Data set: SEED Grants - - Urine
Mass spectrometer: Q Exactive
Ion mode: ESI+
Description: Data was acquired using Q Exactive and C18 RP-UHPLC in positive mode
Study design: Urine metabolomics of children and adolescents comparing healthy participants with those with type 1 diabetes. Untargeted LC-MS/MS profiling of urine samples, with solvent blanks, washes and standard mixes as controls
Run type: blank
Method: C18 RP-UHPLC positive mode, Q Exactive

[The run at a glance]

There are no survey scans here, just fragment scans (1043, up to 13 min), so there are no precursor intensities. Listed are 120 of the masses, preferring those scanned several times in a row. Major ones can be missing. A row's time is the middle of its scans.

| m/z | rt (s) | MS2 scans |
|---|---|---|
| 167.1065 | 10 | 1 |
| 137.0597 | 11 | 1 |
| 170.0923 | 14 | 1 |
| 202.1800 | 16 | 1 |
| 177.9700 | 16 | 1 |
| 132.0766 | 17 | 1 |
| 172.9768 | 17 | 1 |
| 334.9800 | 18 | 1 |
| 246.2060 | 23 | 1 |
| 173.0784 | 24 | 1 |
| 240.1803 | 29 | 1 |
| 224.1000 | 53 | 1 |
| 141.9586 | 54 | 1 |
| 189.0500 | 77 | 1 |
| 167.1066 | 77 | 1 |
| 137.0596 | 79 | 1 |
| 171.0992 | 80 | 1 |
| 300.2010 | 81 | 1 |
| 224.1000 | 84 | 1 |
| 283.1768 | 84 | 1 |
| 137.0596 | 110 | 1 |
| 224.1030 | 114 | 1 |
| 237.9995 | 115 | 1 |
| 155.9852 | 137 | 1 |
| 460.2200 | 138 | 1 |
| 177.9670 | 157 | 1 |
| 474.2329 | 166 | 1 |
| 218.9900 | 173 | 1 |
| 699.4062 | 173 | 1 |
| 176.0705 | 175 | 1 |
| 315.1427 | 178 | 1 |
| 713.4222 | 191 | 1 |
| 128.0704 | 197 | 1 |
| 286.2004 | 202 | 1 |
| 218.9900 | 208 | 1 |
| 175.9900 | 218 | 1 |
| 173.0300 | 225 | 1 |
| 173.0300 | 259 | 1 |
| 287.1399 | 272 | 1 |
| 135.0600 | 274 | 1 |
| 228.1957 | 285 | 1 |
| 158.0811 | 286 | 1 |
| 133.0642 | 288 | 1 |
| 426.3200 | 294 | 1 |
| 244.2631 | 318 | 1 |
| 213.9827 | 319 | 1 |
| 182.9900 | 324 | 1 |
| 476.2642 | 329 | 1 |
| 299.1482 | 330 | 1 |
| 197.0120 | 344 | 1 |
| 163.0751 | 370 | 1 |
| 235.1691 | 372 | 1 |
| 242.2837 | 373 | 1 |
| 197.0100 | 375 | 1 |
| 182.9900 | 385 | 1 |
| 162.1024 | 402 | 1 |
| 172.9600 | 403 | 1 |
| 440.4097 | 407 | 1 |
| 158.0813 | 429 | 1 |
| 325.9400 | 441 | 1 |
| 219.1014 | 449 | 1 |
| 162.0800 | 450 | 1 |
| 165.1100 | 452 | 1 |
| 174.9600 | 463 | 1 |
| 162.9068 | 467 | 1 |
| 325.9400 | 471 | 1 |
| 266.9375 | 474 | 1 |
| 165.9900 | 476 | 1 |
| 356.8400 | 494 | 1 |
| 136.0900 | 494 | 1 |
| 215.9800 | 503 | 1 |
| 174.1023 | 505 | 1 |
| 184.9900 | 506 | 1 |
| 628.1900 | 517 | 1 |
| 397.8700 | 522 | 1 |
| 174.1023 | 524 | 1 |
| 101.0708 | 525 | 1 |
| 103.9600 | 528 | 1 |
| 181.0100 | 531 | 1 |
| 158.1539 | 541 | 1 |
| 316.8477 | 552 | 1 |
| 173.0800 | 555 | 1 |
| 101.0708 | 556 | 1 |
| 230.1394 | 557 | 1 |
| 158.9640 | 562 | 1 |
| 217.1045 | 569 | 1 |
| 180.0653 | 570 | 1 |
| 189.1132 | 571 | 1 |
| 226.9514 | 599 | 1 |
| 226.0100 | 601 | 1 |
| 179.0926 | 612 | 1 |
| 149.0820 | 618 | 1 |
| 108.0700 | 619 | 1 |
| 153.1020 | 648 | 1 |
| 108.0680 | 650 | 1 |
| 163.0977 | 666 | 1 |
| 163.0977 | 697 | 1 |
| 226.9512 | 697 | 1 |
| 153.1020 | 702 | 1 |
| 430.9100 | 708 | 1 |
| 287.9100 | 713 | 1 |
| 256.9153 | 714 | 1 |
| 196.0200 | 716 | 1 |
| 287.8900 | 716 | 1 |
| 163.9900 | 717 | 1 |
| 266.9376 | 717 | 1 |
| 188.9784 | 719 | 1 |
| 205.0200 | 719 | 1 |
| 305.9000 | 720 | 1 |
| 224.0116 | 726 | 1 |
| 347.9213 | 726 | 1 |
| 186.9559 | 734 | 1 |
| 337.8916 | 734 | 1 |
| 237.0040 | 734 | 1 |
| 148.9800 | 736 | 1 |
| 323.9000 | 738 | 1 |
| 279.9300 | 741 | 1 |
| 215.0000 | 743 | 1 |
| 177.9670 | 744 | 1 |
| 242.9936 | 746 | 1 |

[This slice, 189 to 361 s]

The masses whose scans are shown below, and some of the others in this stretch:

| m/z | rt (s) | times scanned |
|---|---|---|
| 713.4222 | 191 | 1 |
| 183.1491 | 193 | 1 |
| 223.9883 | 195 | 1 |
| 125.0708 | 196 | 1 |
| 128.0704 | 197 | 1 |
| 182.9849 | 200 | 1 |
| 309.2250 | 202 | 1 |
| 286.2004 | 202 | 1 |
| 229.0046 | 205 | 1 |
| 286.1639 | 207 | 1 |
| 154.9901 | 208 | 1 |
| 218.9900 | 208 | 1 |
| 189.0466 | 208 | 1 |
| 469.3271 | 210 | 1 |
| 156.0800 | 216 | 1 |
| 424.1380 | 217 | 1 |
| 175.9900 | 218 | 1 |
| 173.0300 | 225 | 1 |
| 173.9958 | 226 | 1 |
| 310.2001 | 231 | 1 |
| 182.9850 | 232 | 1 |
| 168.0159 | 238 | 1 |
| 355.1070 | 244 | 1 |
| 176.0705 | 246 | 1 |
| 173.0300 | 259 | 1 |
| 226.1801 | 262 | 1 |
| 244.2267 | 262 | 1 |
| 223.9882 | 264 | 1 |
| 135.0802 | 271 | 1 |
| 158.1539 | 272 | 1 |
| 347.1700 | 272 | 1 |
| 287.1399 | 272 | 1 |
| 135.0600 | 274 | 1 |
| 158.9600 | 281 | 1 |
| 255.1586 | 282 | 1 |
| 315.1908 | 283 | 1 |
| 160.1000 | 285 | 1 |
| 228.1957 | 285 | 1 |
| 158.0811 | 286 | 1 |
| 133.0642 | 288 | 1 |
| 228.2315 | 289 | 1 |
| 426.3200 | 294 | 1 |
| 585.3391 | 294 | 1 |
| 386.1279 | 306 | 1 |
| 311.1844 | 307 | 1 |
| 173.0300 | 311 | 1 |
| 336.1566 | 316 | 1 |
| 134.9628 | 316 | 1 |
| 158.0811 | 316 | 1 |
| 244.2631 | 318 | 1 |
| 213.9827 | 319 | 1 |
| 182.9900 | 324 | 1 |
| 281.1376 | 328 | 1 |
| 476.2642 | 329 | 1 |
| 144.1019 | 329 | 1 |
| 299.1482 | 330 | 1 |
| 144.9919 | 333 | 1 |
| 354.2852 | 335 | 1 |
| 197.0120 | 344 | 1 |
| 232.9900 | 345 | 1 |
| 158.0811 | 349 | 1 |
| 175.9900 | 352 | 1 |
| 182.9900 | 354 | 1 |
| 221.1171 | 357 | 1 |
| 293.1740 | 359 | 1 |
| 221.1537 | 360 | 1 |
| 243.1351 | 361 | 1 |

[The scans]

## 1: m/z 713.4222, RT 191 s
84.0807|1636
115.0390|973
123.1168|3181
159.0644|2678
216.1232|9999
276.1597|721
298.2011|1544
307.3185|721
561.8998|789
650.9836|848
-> Small ions: 123.1168 C9H15+, 115.0390 C5H7O3+, 84.0807 C5H10N+. Commonly read as 84.0807 (lysine or pipecolate immonium), though other structures fit. Ranked ion formulas (unconfirmed): C36H61N2O12+, score 0.09. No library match.

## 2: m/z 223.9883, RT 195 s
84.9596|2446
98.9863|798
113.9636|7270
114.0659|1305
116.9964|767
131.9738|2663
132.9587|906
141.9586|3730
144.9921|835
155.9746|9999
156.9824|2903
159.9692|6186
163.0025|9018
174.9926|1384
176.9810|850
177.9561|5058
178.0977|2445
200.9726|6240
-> Likely inorganic or metal-containing ion.

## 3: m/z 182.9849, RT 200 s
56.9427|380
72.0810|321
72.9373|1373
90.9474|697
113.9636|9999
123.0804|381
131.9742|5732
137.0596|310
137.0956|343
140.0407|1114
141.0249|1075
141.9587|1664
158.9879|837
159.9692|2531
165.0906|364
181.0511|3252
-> Likely inorganic or metal-containing ion.

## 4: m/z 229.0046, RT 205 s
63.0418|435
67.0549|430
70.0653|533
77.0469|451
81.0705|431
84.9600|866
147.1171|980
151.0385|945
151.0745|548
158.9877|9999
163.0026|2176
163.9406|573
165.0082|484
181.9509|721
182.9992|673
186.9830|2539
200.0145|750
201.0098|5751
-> Neutral losses: CO to 201.0098. No confident formula. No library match.

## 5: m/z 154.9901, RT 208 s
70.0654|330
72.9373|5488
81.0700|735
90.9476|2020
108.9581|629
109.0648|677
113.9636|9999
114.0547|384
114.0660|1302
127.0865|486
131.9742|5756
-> Likely inorganic or metal-containing ion.

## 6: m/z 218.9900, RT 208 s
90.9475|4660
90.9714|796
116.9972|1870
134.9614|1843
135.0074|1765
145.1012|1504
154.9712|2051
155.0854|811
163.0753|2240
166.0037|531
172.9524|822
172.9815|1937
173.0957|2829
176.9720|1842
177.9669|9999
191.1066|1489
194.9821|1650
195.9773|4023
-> Likely inorganic or metal-containing ion.

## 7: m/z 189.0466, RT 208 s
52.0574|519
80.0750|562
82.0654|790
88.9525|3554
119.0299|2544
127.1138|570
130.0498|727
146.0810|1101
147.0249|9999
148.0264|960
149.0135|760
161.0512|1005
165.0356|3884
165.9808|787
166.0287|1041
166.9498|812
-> Neutral losses: CO to 161.0512. Small ions: 130.0498 C5H8NO3+. No confident formula. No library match.

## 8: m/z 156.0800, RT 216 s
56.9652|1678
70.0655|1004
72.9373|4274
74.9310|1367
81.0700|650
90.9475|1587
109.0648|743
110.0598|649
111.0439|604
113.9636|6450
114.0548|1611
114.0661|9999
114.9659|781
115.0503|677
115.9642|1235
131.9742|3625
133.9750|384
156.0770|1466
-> Ion formula probably C11H10N+. May be an in-source fragment. Some main peaks are unassigned, so the spectrum may be mixed.

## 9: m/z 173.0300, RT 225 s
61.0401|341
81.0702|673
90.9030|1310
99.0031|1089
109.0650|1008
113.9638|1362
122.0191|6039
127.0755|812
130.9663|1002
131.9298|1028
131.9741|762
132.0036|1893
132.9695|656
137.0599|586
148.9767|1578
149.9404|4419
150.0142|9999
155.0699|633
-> No confident formula. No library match.

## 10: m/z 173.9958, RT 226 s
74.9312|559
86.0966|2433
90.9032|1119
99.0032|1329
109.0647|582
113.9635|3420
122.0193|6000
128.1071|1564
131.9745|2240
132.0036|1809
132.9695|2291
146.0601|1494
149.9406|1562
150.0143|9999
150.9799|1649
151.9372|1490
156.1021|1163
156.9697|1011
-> Neutral losses: NH3 to 156.9697. No confident formula. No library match.

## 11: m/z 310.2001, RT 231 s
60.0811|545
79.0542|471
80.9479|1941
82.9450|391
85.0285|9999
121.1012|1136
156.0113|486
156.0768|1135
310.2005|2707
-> Small ions: 121.1012 C9H13+, 85.0285 C4H5O2+, 60.0811 C3H10N+. Commonly read as 85.0285 (the acylcarnitine marker), though other structures fit. Ranked ion formulas (unconfirmed): C17H28NO4+, score 0.29. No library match.

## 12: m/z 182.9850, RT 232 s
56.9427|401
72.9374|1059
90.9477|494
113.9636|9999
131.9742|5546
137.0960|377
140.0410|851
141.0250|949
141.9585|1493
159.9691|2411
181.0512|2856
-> Likely inorganic or metal-containing ion.

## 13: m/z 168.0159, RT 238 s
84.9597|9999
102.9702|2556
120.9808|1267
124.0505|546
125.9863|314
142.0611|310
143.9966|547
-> Likely inorganic or metal-containing ion.

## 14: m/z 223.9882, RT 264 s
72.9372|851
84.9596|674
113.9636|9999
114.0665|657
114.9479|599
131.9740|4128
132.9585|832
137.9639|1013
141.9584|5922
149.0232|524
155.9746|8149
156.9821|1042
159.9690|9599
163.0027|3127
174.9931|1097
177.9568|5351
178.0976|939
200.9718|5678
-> Likely inorganic or metal-containing ion.

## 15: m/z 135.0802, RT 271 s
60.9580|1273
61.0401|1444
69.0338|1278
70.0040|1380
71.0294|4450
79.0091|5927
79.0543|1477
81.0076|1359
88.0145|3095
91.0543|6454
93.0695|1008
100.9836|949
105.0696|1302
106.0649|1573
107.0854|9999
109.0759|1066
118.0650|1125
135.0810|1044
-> C9H11O+; most likely C9H10O as [M+H]+. No structure assigned.

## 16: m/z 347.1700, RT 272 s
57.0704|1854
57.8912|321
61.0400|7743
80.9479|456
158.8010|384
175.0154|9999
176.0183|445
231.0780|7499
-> Ion formula probably C16H27O8+. Another ion of the same compound would help confirm this. Some main peaks are unassigned, so the spectrum may be mixed.

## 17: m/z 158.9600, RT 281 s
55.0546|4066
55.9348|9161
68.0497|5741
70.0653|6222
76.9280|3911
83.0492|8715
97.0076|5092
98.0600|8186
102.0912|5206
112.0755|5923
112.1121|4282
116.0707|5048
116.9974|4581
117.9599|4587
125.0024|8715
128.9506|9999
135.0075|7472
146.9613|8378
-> Neutral losses: CH2O to 128.9506. No confident formula. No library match.

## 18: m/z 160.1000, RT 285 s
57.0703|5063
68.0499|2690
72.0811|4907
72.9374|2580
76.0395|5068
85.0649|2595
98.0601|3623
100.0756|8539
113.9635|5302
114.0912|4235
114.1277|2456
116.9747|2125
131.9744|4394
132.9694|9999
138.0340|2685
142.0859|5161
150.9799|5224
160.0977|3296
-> No confident formula. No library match.

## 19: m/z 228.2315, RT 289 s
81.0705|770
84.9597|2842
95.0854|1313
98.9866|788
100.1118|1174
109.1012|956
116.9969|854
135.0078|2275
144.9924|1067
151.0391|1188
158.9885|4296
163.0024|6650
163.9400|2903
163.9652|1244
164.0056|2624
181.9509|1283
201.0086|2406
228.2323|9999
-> Ion formula probably C14H30NO+. This spectrum alone may not be enough to confirm it. Some main peaks are unassigned, so the spectrum may be mixed.

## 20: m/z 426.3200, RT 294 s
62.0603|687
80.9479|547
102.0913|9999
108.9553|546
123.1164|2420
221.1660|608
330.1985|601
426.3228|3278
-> C24H44NO5+; most likely C24H43NO5 as [M+H]+. No structure assigned.
Assigned peaks:
62.0603 = C2H8NO+
102.0913 = C5H12NO+
123.1164 = C9H15+
426.3228 = precursor

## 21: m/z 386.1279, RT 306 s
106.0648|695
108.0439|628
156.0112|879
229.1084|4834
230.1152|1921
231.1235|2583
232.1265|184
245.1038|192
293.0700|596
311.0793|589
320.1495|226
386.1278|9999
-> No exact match. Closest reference: Sulfapyrazole, Cc1cc(NS(=O)(=O)c2ccc(N)cc2)n(-c2ccccc2)n1 ([M+H]+ 329.1067), shifted by +57.0215 (+C2H3NO). (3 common, 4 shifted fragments) That gives C18H19N5O3S ([M+H]+). Treat the relationship as a lead only.
Assigned peaks:
106.0648 = C7H8N+
108.0439 = C6H6NO+
156.0112 = C6H6NO2S+
229.1084 = C12H13N4O+ loss of C6H7NO2S
230.1152 = C12H14N4O+•
231.1235 = C12H15N4O+ loss of C6H5NO2S
293.0700 = C12H13N4O3S+ loss of C6H7N
386.1278 = precursor

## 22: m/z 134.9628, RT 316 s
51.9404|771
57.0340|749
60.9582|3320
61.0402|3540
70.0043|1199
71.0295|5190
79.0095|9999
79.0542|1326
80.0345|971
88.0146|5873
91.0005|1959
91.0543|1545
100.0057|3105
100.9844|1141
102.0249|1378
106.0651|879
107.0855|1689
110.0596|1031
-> No confident formula. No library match.

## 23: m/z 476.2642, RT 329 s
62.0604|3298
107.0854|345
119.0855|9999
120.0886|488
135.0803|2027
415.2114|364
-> Ranked ion formulas (unconfirmed): C26H38NO7+, score 0.85. Under C26H38NO7+: fragment formulas: 135.0803 C9H11O+, 119.0855 C9H11+, 62.0604 C2H8NO+. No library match.

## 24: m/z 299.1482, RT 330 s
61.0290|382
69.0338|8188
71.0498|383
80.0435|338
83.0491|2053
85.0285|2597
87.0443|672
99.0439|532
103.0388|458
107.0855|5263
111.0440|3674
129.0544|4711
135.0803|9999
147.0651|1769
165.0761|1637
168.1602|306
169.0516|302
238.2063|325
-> C15H23O6+; most likely C15H22O6 as [M+H]+. No structure assigned.
Assigned peaks:
69.0338 = C4H5O+
83.0491 = C5H7O+
85.0285 = C4H5O2+
87.0443 = C4H7O2+
99.0439 = C5H7O2+
103.0388 = C4H7O3+ loss of C11H16O3
107.0855 = C8H11+ loss of C7H12O6
111.0440 = C6H7O2+ loss of C9H16O4
129.0544 = C6H9O3+ loss of C9H14O3
135.0803 = C9H11O+ loss of C6H12O5
147.0651 = C6H11O4+ loss of C9H12O2
165.0761 = C6H13O5+ loss of C9H10O
Chance of each structure for C15H22O6 [M+H]+:
Cc1ccc(C2OCC(O)C(C(O)C(O)CO)O2)cc1C (0.14)
Cc1ccc(C2OC(CO)C(O)C(C(O)CO)O2)cc1C (0.11)
Cc1ccc(C2OCC(O)C(C(O)C(O)CO)O2)c(C)c1 (0.05)
something else (0.70)

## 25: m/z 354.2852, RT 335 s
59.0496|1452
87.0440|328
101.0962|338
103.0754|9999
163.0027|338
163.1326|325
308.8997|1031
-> C17H40NO6+; most likely C17H36O6 as [M+NH4]+. No structure assigned. Likely class: Organooxygen compounds.
Assigned peaks:
59.0496 = C3H7O+
103.0754 = C5H11O2+
Chance of each structure for C17H36O6 [M+NH4]+:
CCCCOCCOCCOCOCCOCCOCCCC (0.28)
something else (0.72)

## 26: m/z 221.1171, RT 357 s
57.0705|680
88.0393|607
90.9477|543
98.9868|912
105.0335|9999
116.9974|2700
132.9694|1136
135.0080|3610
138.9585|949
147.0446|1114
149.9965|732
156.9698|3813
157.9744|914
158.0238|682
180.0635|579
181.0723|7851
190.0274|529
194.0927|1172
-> C13H17O3+; most likely C13H16O3 as [M+H]+. No structure assigned. Likely class: Organooxygen compounds.
Assigned peaks:
57.0705 = C4H9+ loss of C9H8O3
105.0335 = C7H5O+ loss of C6H12O2
147.0446 = C9H7O2+ loss of C4H10O
194.0927 = C11H14O3+•

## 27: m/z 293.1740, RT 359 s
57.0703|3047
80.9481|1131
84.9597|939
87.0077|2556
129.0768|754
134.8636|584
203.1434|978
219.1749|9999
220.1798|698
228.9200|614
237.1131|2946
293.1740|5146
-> C17H25O4+; most likely C17H24O4 as [M+H]+. No structure assigned.
Assigned peaks:
57.0703 = C4H9+
87.0077 = C3H3O3+
203.1434 = C14H19O+ loss of C3H6O3
219.1749 = C15H23O+ loss of C2H2O3
237.1131 = C13H17O4+ loss of C4H8
293.1740 = precursor
Chance of each structure for C17H24O4 [M+H]+:
3-(3,5-ditert-butyl-4-hydroxyphenyl)-2-oxopropanoic acid, CC(C)(C)c1cc(CC(=O)C(=O)O)cc(C(C)(C)C)c1O (0.48)
something else (0.52)

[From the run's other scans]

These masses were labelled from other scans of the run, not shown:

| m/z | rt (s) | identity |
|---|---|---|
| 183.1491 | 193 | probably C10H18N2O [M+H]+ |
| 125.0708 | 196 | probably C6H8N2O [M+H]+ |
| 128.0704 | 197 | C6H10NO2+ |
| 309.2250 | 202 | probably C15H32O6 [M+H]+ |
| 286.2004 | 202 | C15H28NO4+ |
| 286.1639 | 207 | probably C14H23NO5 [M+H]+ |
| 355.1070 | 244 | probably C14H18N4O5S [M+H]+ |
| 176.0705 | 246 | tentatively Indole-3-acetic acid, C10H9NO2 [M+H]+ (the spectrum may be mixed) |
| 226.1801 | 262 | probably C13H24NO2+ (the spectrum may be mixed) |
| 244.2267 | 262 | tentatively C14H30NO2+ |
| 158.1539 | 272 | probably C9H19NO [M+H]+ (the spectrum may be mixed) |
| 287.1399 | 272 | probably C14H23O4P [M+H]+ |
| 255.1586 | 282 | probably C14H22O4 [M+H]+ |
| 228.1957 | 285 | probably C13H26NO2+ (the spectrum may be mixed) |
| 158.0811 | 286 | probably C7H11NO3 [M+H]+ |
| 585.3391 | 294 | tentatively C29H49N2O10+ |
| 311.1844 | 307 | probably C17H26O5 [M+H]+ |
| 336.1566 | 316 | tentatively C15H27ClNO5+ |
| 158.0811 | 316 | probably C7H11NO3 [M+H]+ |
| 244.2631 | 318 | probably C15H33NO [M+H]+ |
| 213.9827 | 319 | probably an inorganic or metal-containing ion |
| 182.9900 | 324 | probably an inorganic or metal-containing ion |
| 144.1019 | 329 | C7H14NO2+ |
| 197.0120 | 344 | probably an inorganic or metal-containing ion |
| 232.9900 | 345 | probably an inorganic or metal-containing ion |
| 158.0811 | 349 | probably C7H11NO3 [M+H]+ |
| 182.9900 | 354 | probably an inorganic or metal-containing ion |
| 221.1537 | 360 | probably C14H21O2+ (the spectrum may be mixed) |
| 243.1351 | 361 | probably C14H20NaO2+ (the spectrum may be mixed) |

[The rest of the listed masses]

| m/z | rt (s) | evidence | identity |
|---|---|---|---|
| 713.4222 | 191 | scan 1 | unlabelled |
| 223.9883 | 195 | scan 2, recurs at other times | probably an inorganic or metal-containing ion (perhaps background, or a peak's tail) |
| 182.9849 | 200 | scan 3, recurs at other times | probably an inorganic or metal-containing ion (perhaps background, or a peak's tail) |
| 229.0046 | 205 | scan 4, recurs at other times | unlabelled (perhaps background, or a peak's tail) |
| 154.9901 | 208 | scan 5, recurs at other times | probably an inorganic or metal-containing ion (perhaps background, or a peak's tail) |
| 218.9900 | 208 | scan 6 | probably an inorganic or metal-containing ion |
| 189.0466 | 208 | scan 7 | unlabelled |
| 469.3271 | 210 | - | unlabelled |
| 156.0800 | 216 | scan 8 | tentatively C11H10N+ (the spectrum may be mixed) |
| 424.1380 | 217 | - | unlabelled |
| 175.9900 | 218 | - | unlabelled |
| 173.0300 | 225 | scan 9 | unlabelled |
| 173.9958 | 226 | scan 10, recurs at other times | unlabelled (perhaps background, or a peak's tail) |
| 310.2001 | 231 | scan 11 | unlabelled |
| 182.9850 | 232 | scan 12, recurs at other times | probably an inorganic or metal-containing ion (perhaps background, or a peak's tail) |
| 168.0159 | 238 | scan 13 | probably an inorganic or metal-containing ion |
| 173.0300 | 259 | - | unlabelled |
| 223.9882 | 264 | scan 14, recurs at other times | probably an inorganic or metal-containing ion (perhaps background, or a peak's tail) |
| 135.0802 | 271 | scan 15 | probably C9H10O [M+H]+ |
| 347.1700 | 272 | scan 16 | tentatively C16H27O8+ (the spectrum may be mixed) |
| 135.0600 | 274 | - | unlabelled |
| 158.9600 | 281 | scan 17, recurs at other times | unlabelled (perhaps background, or a peak's tail) |
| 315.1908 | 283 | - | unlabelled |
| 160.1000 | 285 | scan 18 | unlabelled |
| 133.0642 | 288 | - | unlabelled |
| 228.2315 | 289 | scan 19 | tentatively C14H30NO+ (the spectrum may be mixed) |
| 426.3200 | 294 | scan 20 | probably C24H43NO5 [M+H]+ |
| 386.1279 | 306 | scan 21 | probably C18H19N5O3S [M+H]+ |
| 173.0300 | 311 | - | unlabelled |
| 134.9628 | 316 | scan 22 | unlabelled |
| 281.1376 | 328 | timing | probably [M+H-H2O]+ of the molecule that gives 299.1482 (C15H22O6) |
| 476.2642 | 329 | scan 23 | unlabelled |
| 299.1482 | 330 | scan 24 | probably C15H22O6 [M+H]+ |
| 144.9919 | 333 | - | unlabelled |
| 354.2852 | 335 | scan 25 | probably C17H36O6 [M+NH4]+ |
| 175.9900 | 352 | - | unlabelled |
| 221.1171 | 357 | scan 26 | probably C13H16O3 [M+H]+ |
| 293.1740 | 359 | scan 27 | probably C17H24O4 [M+H]+ |

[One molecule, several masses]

- At 330 s, 2 masses probably come from one molecule, C15H22O6: 299.1482 [M+H]+ and 281.1376 [M+H-H2O]+.